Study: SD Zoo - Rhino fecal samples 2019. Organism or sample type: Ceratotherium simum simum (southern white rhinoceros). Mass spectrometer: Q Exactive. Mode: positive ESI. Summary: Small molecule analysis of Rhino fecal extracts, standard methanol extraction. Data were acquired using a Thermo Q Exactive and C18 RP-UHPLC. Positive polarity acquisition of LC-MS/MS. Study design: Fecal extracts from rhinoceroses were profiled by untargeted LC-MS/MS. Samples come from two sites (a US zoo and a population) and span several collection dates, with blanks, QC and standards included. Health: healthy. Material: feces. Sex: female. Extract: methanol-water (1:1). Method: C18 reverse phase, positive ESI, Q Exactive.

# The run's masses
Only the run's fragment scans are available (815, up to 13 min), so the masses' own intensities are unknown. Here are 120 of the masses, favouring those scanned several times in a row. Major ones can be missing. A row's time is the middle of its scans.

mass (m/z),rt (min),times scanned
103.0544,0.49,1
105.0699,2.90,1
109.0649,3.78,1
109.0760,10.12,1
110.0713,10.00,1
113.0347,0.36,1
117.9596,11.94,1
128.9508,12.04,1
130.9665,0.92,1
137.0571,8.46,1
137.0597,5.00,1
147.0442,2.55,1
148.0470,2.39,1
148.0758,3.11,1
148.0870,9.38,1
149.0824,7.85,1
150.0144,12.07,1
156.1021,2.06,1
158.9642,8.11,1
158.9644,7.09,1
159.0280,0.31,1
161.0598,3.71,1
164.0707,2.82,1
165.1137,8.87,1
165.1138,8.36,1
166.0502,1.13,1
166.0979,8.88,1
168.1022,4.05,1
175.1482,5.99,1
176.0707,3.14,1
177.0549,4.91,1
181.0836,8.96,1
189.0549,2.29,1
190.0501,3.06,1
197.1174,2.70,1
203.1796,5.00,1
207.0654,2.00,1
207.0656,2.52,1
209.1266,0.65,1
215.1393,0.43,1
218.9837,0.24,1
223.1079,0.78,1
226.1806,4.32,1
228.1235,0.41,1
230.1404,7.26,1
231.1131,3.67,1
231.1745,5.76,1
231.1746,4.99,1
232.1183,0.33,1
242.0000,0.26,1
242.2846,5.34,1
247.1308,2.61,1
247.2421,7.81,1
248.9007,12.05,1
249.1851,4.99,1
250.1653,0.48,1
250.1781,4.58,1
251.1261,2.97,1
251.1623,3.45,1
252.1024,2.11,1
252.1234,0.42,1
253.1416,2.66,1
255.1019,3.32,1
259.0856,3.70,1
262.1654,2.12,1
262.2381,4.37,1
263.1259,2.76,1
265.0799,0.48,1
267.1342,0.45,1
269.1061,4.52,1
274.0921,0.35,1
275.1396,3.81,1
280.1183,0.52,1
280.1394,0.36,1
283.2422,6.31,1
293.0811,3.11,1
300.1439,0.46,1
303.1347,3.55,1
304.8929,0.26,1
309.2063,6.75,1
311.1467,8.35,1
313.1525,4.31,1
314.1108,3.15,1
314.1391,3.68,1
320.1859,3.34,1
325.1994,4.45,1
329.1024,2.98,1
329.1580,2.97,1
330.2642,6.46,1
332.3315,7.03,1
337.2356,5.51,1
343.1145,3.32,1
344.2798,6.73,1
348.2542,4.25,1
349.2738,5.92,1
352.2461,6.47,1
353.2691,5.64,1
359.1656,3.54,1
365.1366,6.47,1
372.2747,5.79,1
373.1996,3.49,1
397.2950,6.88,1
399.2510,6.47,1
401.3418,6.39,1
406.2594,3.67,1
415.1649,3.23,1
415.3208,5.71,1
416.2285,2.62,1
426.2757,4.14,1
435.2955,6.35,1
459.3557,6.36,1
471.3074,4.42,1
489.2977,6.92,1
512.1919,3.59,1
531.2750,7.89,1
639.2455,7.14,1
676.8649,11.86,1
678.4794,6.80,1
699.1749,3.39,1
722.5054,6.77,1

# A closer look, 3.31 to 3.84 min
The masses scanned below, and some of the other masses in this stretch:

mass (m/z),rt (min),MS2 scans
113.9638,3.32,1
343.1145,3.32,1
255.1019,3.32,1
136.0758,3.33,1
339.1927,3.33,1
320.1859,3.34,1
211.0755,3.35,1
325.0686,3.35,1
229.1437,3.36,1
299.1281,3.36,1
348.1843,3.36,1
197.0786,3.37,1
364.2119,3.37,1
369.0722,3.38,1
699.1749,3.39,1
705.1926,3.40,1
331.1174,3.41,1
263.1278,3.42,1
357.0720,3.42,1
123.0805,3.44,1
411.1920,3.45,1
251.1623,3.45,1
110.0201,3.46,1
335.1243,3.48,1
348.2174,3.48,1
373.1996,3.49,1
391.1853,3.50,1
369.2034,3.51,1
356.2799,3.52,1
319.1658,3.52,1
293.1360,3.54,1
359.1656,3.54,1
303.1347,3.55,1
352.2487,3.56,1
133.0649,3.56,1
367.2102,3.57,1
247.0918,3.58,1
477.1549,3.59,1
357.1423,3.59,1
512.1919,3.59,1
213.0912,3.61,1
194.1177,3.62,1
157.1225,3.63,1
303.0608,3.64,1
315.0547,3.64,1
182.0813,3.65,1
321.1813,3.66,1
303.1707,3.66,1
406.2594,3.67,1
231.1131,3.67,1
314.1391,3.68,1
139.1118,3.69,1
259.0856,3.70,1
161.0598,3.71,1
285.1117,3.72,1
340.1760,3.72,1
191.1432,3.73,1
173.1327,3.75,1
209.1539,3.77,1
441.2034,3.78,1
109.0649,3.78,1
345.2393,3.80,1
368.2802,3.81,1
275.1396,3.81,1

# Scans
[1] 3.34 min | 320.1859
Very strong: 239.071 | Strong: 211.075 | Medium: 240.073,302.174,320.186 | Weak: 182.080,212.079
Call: Tentative composition C18H26NO4+. A better scan would help confirm this. Much of the strong signal is not assigned to this ion.

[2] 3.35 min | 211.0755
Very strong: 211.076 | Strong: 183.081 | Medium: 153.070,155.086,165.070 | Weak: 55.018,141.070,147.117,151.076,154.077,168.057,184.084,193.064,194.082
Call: Composition C14H11O2+; not identified further.
Peak assignments: 55.018 C3H3O+; 141.070 C11H9+; 153.070 C12H9+; 155.086 C12H11+; 165.070 C13H9+; 168.057 C12H8O+•; 183.081 C13H11O+; 193.064 C14H9O+; 211.076 C14H11O2+ (precursor)

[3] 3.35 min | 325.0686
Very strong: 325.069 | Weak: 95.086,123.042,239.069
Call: C16H14NaO6+; most likely C16H14O6 as [M+Na]+. No structure assigned.

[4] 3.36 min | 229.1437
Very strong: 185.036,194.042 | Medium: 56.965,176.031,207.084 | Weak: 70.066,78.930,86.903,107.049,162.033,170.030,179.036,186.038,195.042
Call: Tentative composition C12H21O4+. This ion alone may not settle the call. Much of the strong signal is not assigned to this ion.

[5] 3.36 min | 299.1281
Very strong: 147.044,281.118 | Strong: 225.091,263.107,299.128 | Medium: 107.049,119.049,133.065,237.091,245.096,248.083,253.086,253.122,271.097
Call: [M+H]+ of C18H18O4, probably Enterolactone, O=C1OCC(Cc2cccc(O)c2)C1Cc1cccc(O)c1.
Structure candidates for C18H18O4 [M+H]+, most likely first: 74% Enterolactone, O=C1OCC(Cc2cccc(O)c2)C1Cc1cccc(O)c1; 26% none of these
Peak assignments: 107.049 C7H7O+ (piece *Cc1cccc(O)c1); 119.049 C8H7O+; 133.065 C9H9O+; 147.044 C9H7O2+; 225.091 C15H13O2+; 237.091 C16H13O2+; 245.096 C18H13O+; 248.083 C17H12O2+•; 253.086 C16H13O3+; 253.122 C17H17O2+; 263.107 C18H15O2+; 271.097 C16H15O4+; 281.118 C18H17O3+; 299.128 C18H19O4+ (precursor)

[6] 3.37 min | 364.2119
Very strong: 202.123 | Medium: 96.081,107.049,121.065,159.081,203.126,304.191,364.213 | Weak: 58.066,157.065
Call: Mass differences fit C2H4O2 to 304.191. Tentative formulas, best first: C20H30NO5+, score 0.89. Assuming C20H30NO5+: assigned ions: 304.191 C18H26NO3+, 202.123 C13H16NO+, 159.081 C11H11O+, 121.065 C8H9O+, 107.049 C7H7O+, 96.081 C6H10N+, 58.066 C3H8N+.

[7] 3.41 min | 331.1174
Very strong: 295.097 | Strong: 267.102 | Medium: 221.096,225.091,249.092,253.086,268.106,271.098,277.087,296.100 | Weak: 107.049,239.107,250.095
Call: C18H19O6+; most likely C18H18O6 as [M+H]+. No structure assigned.
Structure candidates for C18H18O6 [M+H]+, most likely first: 26% O=C(O)CCc1ccc(O)c(-c2cc(CCC(=O)O)ccc2O)c1; 8% O=C(O)CCc1ccc(Oc2cc(CCC(=O)O)ccc2O)cc1; 66% none of these
Peak assignments: 221.096 C16H13O+; 225.091 C15H13O2+; 249.092 C17H13O2+; 253.086 C16H13O3+; 267.102 C17H15O3+; 277.087 C18H13O3+; 295.097 C18H15O4+

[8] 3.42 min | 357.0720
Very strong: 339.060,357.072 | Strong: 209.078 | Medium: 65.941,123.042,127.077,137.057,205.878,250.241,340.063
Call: Tentative formulas, best first: C14H19ClNaO7+, score 0.11.

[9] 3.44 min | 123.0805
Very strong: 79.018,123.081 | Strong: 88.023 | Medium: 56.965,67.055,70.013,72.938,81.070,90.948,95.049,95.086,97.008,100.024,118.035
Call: C8H11O+; most likely C8H10O as [M+H]+. No structure assigned. Class: Benzene and substituted derivatives.
Structure candidates for C8H10O [M+H]+, most likely first: 4% 4-Methylbenzyl alcohol, Cc1ccc(CO)cc1; 4% Benzyl methyl ether, COCc1ccccc1; 4% 1-Phenylethanol, CC(O)c1ccccc1; 4% 2-Methylbenzyl alcohol, Cc1ccccc1CO; 4% 2-Phenylethanol, OCCc1ccccc1; 80% none of these
Peak assignments: 67.055 C5H7+; 79.018 C5H3O+; 81.070 C6H9+; 95.049 C6H7O+; 95.086 C7H11+; 123.081 C8H11O+ (precursor)

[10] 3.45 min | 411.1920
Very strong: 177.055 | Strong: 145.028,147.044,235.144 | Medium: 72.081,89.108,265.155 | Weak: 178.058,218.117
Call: [M+H]+ of C23H26N2O5, probably COc1cc(C=CC(=O)NCCCCNC(=O)C=Cc2ccc(O)cc2)ccc1O. Class: Cinnamic acids and derivatives.
Structure candidates for C23H26N2O5 [M+H]+, most likely first: 71% COc1cc(C=CC(=O)NCCCCNC(=O)C=Cc2ccc(O)cc2)ccc1O; 4% Coumaroyl feruloylputrescine, COc1cc(C=CC(=O)N(CCCCN)C(=O)C=Cc2ccc(O)cc2)ccc1O; 25% none of these
Peak assignments: 72.081 C4H10N+; 89.108 C4H13N2+; 145.028 C9H5O2+; 147.044 C9H7O2+ coumaroyl acylium; 177.055 C10H9O3+ feruloyl acylium; 218.117 C13H16NO2+ (piece *CCCCNC(=O)C=Cc1ccc(O)cc1); 235.144 C13H19N2O2+ (piece *NCCCCNC(=O)C=Cc1ccc(O)cc1); 265.155 C14H21N2O3+

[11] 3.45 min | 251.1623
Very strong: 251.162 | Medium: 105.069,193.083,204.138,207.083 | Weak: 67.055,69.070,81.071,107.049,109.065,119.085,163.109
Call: Tentative composition C13H24NaO3+. A better scan would help confirm this.
Structure candidates for C13H24O3 [M+Na]+, most likely first: 26% menthyl lactate, CC1CCC(C(C)C)C(OC(=O)C(C)O)C1; 6% CC1CCC(C(C)C)C2(C1)OCC(CO)O2; 4% 3-[(2E)-3,7-dimethylocta-2,6-dienoxy]propane-1,2-diol, CC(C)=CCCC(C)=CCOCC(O)CO; 64% none of these
Peak assignments: 67.055 C5H7+; 69.070 C5H9+; 81.071 C6H9+; 105.069 C8H9+; 107.049 C7H7O+; 109.065 C7H9O+; 119.085 C9H11+; 163.109 C9H16NaO+; 193.083 C9H14NaO3+; 251.162 C13H24NaO3+ (precursor)

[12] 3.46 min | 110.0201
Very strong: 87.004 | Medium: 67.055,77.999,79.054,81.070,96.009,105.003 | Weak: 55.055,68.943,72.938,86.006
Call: Unknown.

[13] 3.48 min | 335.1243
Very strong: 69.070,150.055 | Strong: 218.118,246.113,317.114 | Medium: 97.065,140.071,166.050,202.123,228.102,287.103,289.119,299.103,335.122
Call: Composition C16H19N2O6+; not identified further.
Peak assignments: 69.070 C5H9+; 97.065 C6H9O+; 140.071 C7H10NO2+; 150.055 C8H8NO2+; 166.050 C8H8NO3+; 202.123 C13H16NO+; 218.118 C13H16NO2+; 228.102 C14H14NO2+; 246.113 C14H16NO3+; 287.103 C15H15N2O4+; 289.119 C15H17N2O4+; 299.103 C16H15N2O4+; 317.114 C16H17N2O5+; 335.122 C16H19N2O6+ (precursor)

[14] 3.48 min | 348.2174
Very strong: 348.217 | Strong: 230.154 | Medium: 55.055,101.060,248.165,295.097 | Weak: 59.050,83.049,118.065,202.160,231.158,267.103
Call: Tentative composition C20H30NO4+.
Peak assignments: 55.055 C4H7+; 83.049 C5H7O+; 101.060 C5H9O2+; 118.065 C8H8N+; 202.160 C14H20N+; 230.154 C15H20NO+; 248.165 C15H22NO2+; 348.217 C20H30NO4+ (precursor)

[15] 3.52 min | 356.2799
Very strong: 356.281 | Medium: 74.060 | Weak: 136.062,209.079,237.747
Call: Tentative composition C20H38NO4+.
Peak assignments: 74.060 C3H8NO+; 356.281 C20H38NO4+ (precursor)

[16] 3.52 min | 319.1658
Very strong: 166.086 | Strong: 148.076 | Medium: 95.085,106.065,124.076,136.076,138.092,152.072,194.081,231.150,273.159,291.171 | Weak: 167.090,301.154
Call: C17H23N2O4+; most likely C17H22N2O4 as [M+H]+. No structure assigned.
Peak assignments: 95.085 C7H11+; 106.065 C7H8N+; 124.076 C7H10NO+; 136.076 C8H10NO+; 138.092 C8H12NO+; 148.076 C9H10NO+; 152.072 C8H10NO2+; 166.086 C9H12NO2+; 194.081 C10H12NO3+; 231.150 C14H19N2O+; 291.171 C16H23N2O3+

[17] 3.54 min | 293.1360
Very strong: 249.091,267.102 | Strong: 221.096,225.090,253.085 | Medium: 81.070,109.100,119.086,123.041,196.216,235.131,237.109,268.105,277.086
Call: Fragments with one fitting formula: 119.086 C9H11+, 81.070 C6H9+.

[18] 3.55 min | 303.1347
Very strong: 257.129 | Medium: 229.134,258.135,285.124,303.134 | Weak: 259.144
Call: C16H19N2O4+; most likely C16H18N2O4 as [M+H]+. No structure assigned.
Structure candidates for C16H18N2O4 [M+H]+, most likely first: 10% C=CC1=C(C)C(=CC2=C(C)C(CCC(=O)O)C(=O)N2)NC1=O; 7% CCC1=C(C)C(=O)NC1=CC1=NC(=O)C(CCC(=O)O)=C1C (in silico); 83% none of these
Peak assignments: 229.134 C14H17N2O+; 257.129 C15H17N2O2+; 259.144 C15H19N2O2+; 285.124 C16H17N2O3+; 303.134 C16H19N2O4+ (precursor)

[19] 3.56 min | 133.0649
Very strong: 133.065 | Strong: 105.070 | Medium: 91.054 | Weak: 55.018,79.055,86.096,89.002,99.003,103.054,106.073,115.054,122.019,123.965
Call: Composition C9H9O+; not identified further.
Peak assignments: 55.018 C3H3O+; 79.055 C6H7+; 91.054 C7H7+; 103.054 C8H7+; 105.070 C8H9+; 115.054 C9H7+; 133.065 C9H9O+ (precursor)

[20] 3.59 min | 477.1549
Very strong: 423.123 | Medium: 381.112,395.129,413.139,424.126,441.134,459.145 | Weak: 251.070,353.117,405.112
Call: C27H25O8+; most likely C27H24O8 as [M+H]+. No structure assigned.
Peak assignments: 251.070 C16H11O3+; 381.112 C25H17O4+; 395.129 C26H19O4+; 413.139 C26H21O5+; 423.123 C27H19O5+; 441.134 C27H21O6+; 459.145 C27H23O7+

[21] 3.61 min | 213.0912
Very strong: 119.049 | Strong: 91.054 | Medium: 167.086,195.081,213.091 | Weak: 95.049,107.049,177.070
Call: Composition C14H13O2+; not identified further. Class: Stilbenes.
Peak assignments: 91.054 C7H7+; 107.049 C7H7O+; 119.049 C8H7O+; 167.086 C13H11+; 177.070 C14H9+; 195.081 C14H11O+; 213.091 C14H13O2+ (precursor)

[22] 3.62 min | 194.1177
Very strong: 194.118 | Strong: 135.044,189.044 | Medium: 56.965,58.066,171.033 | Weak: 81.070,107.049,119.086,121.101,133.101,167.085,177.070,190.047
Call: Composition C11H16NO2+; not identified further.
Structure candidates for C11H16NO2 [M]+, most likely first: 33% (4-carboxyphenyl)methyl-trimethylazanium, C[N+](C)(C)Cc1ccc(C(=O)O)cc1; 13% (3-carboxyphenyl)methyl-trimethylazanium, C[N+](C)(C)Cc1cccc(C(=O)O)c1; 54% none of these
Peak assignments: 58.066 C3H8N+; 81.070 C6H9+; 107.049 C7H7O+; 119.086 C9H11+; 121.101 C9H13+; 133.101 C10H13+; 135.044 C8H7O2+; 194.118 C11H16NO2+ (precursor)

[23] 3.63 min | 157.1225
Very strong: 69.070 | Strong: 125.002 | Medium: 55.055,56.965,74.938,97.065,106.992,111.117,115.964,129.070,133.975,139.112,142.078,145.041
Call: C9H17O2+; most likely C9H16O2 as [M+H]+. No structure assigned.
Peak assignments: 55.055 C4H7+; 69.070 C5H9+; 97.065 C6H9O+; 111.117 C8H15+; 139.112 C9H15O+

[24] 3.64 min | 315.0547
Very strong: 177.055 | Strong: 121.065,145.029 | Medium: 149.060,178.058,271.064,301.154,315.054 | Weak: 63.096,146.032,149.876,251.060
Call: Fragments with one fitting formula: 121.065 C8H9O+. Tentative formulas, best first: C14H11N4O3S+, score 0.49; C13H17O5P2+, score 0.18.

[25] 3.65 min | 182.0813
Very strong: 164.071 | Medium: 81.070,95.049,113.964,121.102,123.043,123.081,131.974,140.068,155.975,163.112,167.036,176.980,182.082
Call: C9H12NO3+; most likely C9H11NO3 as [M+H]+. No structure assigned.
Peak assignments: 81.070 C6H9+; 95.049 C6H7O+; 123.081 C8H11O+; 164.071 C9H10NO2+; 182.082 C9H12NO3+ (precursor)

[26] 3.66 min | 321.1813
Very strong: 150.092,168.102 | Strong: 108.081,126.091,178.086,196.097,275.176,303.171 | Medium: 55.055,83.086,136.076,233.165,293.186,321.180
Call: C17H25N2O4+; most likely C17H24N2O4 as [M+H]+. No structure assigned.
Peak assignments: 55.055 C4H7+; 83.086 C6H11+; 108.081 C7H10N+; 126.091 C7H12NO+; 136.076 C8H10NO+; 150.092 C9H12NO+; 168.102 C9H14NO2+; 178.086 C10H12NO2+; 196.097 C10H14NO3+; 233.165 C14H21N2O+; 275.176 C16H23N2O2+; 293.186 C16H25N2O3+; 303.171 C17H23N2O3+; 321.180 C17H25N2O4+ (precursor)

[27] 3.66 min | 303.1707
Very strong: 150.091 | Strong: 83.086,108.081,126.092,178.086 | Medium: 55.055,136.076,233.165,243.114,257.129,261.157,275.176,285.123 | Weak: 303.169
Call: Appears at about the same time as scan 26, and together they fit one molecule, C17H24N2O4, as [M+H]+ there and [M+H-H2O]+ here. That would make the ion C17H23N2O3+.
Peak assignments: 55.055 C4H7+; 83.086 C6H11+; 108.081 C7H10N+; 126.092 C7H12NO+; 136.076 C8H10NO+; 150.091 C9H12NO+; 178.086 C10H12NO2+; 233.165 C14H21N2O+; 243.114 C14H15N2O2+; 257.129 C15H17N2O2+; 275.176 C16H23N2O2+; 303.169 C17H23N2O3+ (precursor)

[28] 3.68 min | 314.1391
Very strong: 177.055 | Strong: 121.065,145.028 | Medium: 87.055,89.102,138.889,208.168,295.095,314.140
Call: Composition C18H20NO4+; not identified further. Class: Phenols.
Peak assignments: 121.065 C8H9O+; 145.028 C9H5O2+; 177.055 C10H9O3+; 314.140 C18H20NO4+ (precursor)

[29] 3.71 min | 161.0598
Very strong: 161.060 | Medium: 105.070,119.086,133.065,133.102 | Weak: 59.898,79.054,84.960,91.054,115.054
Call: Composition C10H9O2+; not identified further.
Structure candidates, most likely first: 17% 2-Methoxycinnamic acid, COc1ccccc1C=CC(=O)O as [M+H-H2O]+; 3% 6-Methylcoumarin, Cc1ccc2oc(=O)ccc2c1 as [M+H]+; 80% none of these
Peak assignments: 79.054 C6H7+; 91.054 C7H7+; 105.070 C8H9+; 115.054 C9H7+; 133.065 C9H9O+; 161.060 C10H9O2+ (precursor)

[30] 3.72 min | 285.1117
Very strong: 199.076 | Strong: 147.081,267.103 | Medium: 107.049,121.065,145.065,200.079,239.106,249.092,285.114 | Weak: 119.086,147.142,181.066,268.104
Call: C17H17O4+; most likely C17H16O4 as [M+H]+. No structure assigned.
Peak assignments: 107.049 C7H7O+; 119.086 C9H11+; 121.065 C8H9O+; 145.065 C10H9O+; 147.081 C10H11O+; 181.066 C13H9O+; 199.076 C13H11O2+; 239.106 C16H15O2+; 249.092 C17H13O2+; 267.103 C17H15O3+; 285.114 C17H17O4+ (precursor)

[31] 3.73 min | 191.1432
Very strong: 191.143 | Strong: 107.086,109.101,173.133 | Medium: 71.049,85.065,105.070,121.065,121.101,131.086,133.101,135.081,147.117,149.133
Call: Composition C13H19O+; not identified further.
Peak assignments: 71.049 C4H7O+; 85.065 C5H9O+; 105.070 C8H9+; 107.086 C8H11+; 109.101 C8H13+; 121.065 C8H9O+; 121.101 C9H13+; 131.086 C10H11+; 133.101 C10H13+; 135.081 C9H11O+; 147.117 C11H15+; 149.133 C11H17+; 173.133 C13H17+; 191.143 C13H19O+ (precursor)

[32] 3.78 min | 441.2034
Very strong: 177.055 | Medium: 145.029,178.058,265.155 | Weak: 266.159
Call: [M+H]+, C24H28N2O6, COc1cc(C=CC(=O)NCCCCNC(=O)C=Cc2ccc(O)c(OC)c2)ccc1O, Diferuloyl putrescine [level 2]. Class: Benzenoids > Phenols.
Peak assignments: 145.029 C9H5O2+; 177.055 C10H9O3+ feruloyl acylium; 265.155 C14H21N2O3+ (piece *NCCCCNC(=O)C=Cc1ccc(O)c(OC)c1)

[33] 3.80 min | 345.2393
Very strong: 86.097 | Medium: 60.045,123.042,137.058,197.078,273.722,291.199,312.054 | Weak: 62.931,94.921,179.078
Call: Fragments with one fitting formula: 86.097 C5H12N+, 60.045 C2H6NO+. Tentative formulas, best first: C17H33N2O5+, score 0.16.

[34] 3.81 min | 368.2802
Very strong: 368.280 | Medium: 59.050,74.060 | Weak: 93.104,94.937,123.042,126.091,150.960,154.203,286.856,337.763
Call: Tentative composition C21H38NO4+. May be an in-source fragment.
Peak assignments: 59.050 C3H7O+; 74.060 C3H8NO+; 126.091 C7H12NO+; 368.280 C21H38NO4+ (precursor)

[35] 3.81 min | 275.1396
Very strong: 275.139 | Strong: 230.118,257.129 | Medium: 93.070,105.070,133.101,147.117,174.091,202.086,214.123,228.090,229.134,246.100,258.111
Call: Composition C15H19N2O3+; not identified further.
Peak assignments: 93.070 C7H9+; 105.070 C8H9+; 133.101 C10H13+; 147.117 C11H15+; 174.091 C11H12NO+; 202.086 C12H12NO2+; 214.123 C14H16NO+; 228.090 C13H12N2O2+•; 229.134 C14H17N2O+; 230.118 C14H16NO2+; 246.100 C13H14N2O3+•; 257.129 C15H17N2O2+; 275.139 C15H19N2O3+ (precursor)

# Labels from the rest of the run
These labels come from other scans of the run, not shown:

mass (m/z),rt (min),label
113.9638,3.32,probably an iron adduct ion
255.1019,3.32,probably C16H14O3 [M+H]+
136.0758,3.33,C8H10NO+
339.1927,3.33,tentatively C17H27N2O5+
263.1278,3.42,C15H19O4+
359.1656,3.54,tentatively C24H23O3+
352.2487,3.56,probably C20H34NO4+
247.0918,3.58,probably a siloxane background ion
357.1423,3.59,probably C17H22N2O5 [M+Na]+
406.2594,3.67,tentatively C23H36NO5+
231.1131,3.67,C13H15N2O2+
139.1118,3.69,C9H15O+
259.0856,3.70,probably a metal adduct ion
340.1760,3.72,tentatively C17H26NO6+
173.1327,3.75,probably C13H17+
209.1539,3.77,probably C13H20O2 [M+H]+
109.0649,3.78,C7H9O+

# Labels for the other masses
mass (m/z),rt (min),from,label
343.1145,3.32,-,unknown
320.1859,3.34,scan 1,tentatively C18H26NO4+ (the spectrum may be mixed)
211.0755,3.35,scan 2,C14H11O2+
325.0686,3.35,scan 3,probably C16H14O6 [M+Na]+
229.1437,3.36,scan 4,tentatively C12H21O4+ (the spectrum may be mixed)
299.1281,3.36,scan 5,"likely Enterolactone, C18H18O4 [M+H]+"
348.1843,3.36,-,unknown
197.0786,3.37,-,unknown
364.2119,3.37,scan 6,unknown
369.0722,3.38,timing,probably [M+K]+ of the molecule that gives 331.1174 (C18H18O6)
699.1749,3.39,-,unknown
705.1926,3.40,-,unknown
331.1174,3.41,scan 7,probably C18H18O6 [M+H]+
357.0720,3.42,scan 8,unknown
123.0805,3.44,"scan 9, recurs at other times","probably C8H10O [M+H]+ (perhaps background, or a peak's tail)"
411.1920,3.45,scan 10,"likely COc1cc(C=CC(=O)NCCCCNC(=O)C=Cc2ccc(O)cc2)ccc1O, C23H26N2O5 [M+H]+"
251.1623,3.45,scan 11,tentatively C13H24NaO3+
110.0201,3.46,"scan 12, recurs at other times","unknown (perhaps background, or a peak's tail)"
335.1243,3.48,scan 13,C16H19N2O6+
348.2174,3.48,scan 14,tentatively C20H30NO4+
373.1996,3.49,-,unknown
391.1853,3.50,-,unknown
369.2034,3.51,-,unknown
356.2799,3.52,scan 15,tentatively C20H38NO4+
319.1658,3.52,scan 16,probably C17H22N2O4 [M+H]+
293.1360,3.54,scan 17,unknown
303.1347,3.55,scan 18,probably C16H18N2O4 [M+H]+
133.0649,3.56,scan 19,C9H9O+
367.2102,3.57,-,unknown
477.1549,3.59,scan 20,probably C27H24O8 [M+H]+
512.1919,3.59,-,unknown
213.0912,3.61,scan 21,C14H13O2+
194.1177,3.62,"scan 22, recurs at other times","C11H16NO2+ (perhaps background, or a peak's tail)"
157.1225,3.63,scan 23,probably C9H16O2 [M+H]+
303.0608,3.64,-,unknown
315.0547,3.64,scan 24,unknown
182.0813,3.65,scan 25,probably C9H11NO3 [M+H]+
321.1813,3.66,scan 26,probably C17H24N2O4 [M+H]+
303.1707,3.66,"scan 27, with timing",probably [M+H-H2O]+ of the molecule that gives 321.1813 (C17H24N2O4)
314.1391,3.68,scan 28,C18H20NO4+
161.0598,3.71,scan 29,C10H9O2+
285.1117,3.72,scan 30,probably C17H16O4 [M+H]+
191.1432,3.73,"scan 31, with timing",probably [M+H-H2O]+ of the molecule that gives 209.1539 (C13H20O2)
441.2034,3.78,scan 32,"putatively Diferuloyl putrescine, C24H28N2O6 [M+H]+"
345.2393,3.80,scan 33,unknown
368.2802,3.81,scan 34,tentatively C21H38NO4+
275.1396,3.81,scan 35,C15H19N2O3+

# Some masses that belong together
- At 3.41 min, 2 masses probably come from one molecule, C18H18O6: 331.1174 [M+H]+ and 369.0722 [M+K]+.
- At 3.66 min, 2 masses probably come from one molecule, C17H24N2O4: 321.1813 [M+H]+ and 303.1707 [M+H-H2O]+.
- At 3.77 min, 2 masses probably come from one molecule, C13H20O2: 209.1539 [M+H]+ and 191.1432 [M+H-H2O]+.